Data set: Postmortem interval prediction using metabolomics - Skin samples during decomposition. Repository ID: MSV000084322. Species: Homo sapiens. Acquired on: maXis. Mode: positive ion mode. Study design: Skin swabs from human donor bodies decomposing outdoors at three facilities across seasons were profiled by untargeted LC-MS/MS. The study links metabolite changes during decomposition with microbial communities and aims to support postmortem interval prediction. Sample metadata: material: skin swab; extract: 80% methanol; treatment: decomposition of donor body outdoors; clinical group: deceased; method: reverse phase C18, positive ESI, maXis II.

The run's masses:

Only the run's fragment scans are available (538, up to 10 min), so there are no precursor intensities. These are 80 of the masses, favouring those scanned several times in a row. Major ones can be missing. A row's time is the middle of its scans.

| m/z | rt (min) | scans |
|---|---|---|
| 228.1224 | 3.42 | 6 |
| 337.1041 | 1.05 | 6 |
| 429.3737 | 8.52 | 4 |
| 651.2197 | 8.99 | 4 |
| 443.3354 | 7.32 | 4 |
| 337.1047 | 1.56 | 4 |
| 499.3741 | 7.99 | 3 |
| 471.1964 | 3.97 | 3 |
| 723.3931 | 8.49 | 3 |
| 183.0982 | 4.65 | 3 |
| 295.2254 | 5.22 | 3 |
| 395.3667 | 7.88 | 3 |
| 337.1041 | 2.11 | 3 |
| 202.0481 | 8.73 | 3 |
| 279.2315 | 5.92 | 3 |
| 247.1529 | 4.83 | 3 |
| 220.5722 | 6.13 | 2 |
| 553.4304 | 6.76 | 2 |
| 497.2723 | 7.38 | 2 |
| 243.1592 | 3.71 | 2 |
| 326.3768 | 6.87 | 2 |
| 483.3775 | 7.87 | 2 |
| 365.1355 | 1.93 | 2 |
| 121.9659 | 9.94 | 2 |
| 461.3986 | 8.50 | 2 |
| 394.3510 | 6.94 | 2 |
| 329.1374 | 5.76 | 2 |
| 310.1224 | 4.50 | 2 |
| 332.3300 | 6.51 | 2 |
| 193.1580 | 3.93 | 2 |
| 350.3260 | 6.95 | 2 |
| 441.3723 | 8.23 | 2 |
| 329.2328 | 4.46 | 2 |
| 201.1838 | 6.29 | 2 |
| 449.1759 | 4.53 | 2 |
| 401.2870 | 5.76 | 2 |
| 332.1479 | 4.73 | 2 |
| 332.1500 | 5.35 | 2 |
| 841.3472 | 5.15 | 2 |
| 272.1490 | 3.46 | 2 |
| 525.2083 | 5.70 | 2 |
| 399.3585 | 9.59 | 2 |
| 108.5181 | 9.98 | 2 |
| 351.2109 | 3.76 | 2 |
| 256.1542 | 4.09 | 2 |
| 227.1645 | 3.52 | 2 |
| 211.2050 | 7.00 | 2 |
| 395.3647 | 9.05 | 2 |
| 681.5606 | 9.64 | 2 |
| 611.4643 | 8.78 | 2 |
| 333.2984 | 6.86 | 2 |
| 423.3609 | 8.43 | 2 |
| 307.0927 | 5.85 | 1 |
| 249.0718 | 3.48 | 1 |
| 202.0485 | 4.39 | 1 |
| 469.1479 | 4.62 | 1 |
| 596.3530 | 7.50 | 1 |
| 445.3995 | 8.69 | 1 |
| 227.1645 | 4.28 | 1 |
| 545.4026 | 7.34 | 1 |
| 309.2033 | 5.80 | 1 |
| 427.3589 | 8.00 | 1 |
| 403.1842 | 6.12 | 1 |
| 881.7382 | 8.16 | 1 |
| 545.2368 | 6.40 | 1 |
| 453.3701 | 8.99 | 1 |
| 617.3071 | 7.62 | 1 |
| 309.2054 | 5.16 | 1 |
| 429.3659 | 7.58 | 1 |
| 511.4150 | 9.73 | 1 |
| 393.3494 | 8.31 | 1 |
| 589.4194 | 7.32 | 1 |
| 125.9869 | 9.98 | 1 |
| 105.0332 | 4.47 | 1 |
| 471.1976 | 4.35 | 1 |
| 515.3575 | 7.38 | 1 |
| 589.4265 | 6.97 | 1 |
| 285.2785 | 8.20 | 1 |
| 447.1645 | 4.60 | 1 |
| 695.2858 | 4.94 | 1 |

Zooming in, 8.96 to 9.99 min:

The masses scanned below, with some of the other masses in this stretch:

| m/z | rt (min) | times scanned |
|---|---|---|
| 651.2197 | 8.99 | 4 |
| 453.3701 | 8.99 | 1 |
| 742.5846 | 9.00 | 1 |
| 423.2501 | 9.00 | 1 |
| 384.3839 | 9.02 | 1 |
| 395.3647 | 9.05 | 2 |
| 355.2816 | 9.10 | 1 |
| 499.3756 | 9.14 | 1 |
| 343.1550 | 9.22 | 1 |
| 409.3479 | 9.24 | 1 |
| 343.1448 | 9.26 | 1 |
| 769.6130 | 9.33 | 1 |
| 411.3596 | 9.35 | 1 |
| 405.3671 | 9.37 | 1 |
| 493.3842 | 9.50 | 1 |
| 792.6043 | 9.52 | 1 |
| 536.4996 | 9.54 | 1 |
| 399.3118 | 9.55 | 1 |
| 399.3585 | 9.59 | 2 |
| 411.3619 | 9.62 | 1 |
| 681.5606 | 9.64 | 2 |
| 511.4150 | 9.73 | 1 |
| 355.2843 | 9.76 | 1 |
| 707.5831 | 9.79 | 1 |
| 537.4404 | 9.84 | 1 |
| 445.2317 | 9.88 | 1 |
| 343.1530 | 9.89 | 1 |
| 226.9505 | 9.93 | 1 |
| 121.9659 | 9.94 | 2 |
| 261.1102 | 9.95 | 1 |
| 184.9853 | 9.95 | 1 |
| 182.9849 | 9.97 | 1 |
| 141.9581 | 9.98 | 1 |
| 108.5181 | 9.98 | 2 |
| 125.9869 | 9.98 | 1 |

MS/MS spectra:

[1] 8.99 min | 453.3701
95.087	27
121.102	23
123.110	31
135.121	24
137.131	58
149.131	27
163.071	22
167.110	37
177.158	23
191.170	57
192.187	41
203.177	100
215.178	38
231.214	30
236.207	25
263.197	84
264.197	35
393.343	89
Tentative composition C31H49O2+. This scan alone may not settle the call.

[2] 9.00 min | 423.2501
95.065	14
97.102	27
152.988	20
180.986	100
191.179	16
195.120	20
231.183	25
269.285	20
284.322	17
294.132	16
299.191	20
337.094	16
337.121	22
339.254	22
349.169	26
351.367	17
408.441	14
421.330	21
Tentative composition C20H40O7P+. This scan alone may not settle the call. Much of the strong signal is not assigned to this ion.

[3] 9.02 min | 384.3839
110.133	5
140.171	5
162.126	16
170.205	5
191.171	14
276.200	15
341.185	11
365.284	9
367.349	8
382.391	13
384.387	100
The ion is C24H50NO2+. This scan alone may not settle the call.

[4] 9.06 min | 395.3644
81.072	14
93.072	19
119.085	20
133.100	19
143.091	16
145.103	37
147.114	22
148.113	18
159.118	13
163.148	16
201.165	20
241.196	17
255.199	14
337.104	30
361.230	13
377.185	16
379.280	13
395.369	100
Tentative composition C29H47+. This scan alone may not settle the call.

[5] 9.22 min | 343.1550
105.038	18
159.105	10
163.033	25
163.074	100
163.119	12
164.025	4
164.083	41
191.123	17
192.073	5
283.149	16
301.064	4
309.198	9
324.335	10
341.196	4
[M+H]+ of C20H22O5; a weak lead is Di(propylene glycol) dibenzoate, CC(COCC(C)OC(=O)c1ccccc1)OC(=O)c1ccccc1 or something close to it. This scan alone may not settle the call. Confidence 0.67.
Structure candidates for C20H22O5 [M+H]+, most likely first:
- Di(propylene glycol) dibenzoate, CC(COCC(C)OC(=O)c1ccccc1)OC(=O)c1ccccc1, p=32%
- 3-(3-benzoyloxypropoxy)propyl benzoate, O=C(OCCCOCCCOC(=O)c1ccccc1)c1ccccc1, p=9%
- 2-(2-benzoyloxypropoxy)propyl benzoate, CC(COC(=O)c1ccccc1)OCC(C)OC(=O)c1ccccc1, p=6%
- none of these, p=53%

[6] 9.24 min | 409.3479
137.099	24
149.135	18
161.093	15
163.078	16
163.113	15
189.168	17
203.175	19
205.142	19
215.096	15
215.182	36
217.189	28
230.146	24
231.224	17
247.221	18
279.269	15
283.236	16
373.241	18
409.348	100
Tentative composition C29H45O+. Possibly formed in the source. Much of the strong signal is not assigned to this ion.

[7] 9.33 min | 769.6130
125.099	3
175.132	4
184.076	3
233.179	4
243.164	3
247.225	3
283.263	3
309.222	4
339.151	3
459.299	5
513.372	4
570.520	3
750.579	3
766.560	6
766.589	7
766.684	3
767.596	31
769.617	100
Tentative composition C43H86NaO9+. This ion alone may not settle the call.

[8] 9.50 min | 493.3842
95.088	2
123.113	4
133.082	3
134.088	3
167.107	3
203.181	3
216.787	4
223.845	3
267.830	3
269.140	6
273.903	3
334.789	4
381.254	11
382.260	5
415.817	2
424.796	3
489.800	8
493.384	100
Tentative composition C28H54NaO5+. This scan alone may not settle the call.

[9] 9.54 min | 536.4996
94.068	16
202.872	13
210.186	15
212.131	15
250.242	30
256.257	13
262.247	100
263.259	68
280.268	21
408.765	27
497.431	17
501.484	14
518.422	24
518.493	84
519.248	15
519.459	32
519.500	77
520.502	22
Neutral losses: H2O to 518.493. Peaks explained: 518.493 C34H64NO2+, 210.186 C13H24NO+. Tentative composition C34H66NO3+. Much of the strong signal is not assigned to this ion.

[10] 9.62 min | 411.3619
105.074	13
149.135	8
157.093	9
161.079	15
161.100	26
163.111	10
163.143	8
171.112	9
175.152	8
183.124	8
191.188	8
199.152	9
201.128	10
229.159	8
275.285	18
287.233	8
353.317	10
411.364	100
Tentative composition C29H47O+. This scan alone may not settle the call.

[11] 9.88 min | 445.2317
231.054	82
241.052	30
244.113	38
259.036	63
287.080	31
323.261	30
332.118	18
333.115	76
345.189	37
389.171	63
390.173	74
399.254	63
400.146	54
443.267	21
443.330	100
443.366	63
Neutral losses: C4H8 to 389.171. Tentative composition C20H39NaO7P+. This scan alone may not settle the call.

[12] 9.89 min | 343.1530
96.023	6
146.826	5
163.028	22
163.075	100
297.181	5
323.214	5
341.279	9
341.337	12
[M+H]+ of C20H22O5; a weak lead is Di(propylene glycol) dibenzoate, CC(COCC(C)OC(=O)c1ccccc1)OC(=O)c1ccccc1 or something close to it. This scan alone may not settle the call. Confidence 0.64.
Structure candidates for C20H22O5 [M+H]+, most likely first:
- Di(propylene glycol) dibenzoate, CC(COCC(C)OC(=O)c1ccccc1)OC(=O)c1ccccc1, p=41%
- 2-(2-benzoyloxypropoxy)propyl benzoate, CC(COC(=O)c1ccccc1)OCC(C)OC(=O)c1ccccc1, p=20%
- 3-(3-benzoyloxypropoxy)propyl benzoate, O=C(OCCCOCCCOC(=O)c1ccccc1)c1ccccc1, p=10%
- 3-(2-benzoyloxypropoxy)propyl benzoate, CC(COCCCOC(=O)c1ccccc1)OC(=O)c1ccccc1, p=3%
- none of these, p=26%

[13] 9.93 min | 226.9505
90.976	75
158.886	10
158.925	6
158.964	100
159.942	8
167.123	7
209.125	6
Reads as salt cluster ion. Confidence 0.80.

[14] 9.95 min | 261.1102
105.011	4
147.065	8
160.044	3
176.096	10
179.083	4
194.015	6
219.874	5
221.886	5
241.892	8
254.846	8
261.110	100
The ion is C13H18NaO4+. This ion alone may not settle the call.

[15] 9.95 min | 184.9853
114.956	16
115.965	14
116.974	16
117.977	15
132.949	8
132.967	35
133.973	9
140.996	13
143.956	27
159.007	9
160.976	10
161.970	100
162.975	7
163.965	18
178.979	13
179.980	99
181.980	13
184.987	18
Reads as inorganic or metal-containing ion. This scan alone may not settle the call. Confidence 0.78.

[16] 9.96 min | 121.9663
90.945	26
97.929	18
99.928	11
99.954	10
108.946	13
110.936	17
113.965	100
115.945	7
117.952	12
Reads as inorganic or metal-containing ion. Confidence 0.80.

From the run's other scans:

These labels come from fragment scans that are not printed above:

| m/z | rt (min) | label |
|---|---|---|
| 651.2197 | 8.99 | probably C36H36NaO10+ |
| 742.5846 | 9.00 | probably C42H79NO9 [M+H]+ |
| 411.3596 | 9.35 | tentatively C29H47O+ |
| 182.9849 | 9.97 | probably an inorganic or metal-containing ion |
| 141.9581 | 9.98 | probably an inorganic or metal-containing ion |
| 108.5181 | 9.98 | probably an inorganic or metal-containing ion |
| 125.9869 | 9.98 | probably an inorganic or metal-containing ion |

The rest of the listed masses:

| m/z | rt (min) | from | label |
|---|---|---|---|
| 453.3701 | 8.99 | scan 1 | tentatively C31H49O2+ |
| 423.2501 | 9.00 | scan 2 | tentatively C20H40O7P+ (the spectrum may be mixed) |
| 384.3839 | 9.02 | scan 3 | probably C24H50NO2+ |
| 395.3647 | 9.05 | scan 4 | tentatively C29H47+ |
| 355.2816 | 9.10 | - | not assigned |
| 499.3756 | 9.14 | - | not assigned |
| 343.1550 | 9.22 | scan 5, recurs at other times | tentatively Di(propylene glycol) dibenzoate or an isomer, C20H22O5 [M+H]+, usually a lab contaminant (perhaps background, or a peak's tail) |
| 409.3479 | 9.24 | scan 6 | tentatively C29H45O+ (the spectrum may be mixed) |
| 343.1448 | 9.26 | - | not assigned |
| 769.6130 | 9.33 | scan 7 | tentatively C43H86NaO9+ |
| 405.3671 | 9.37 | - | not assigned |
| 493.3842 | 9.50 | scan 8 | tentatively C28H54NaO5+ |
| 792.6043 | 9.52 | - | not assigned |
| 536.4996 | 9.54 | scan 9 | tentatively C34H66NO3+ (the spectrum may be mixed) |
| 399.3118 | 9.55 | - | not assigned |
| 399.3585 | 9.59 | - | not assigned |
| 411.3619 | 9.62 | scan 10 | tentatively C29H47O+ |
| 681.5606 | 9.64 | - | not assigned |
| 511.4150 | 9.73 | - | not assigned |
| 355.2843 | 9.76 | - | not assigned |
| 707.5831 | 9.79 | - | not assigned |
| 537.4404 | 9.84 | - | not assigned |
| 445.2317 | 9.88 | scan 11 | tentatively C20H39NaO7P+ |
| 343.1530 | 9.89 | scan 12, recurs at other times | tentatively Di(propylene glycol) dibenzoate or an isomer, C20H22O5 [M+H]+, usually a lab contaminant (perhaps background, or a peak's tail) |
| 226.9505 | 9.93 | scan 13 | probably a salt cluster ion |
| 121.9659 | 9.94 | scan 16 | probably an inorganic or metal-containing ion |
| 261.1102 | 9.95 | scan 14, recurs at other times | probably C13H18NaO4+ (perhaps background, or a peak's tail) |
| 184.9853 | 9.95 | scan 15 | probably an inorganic or metal-containing ion |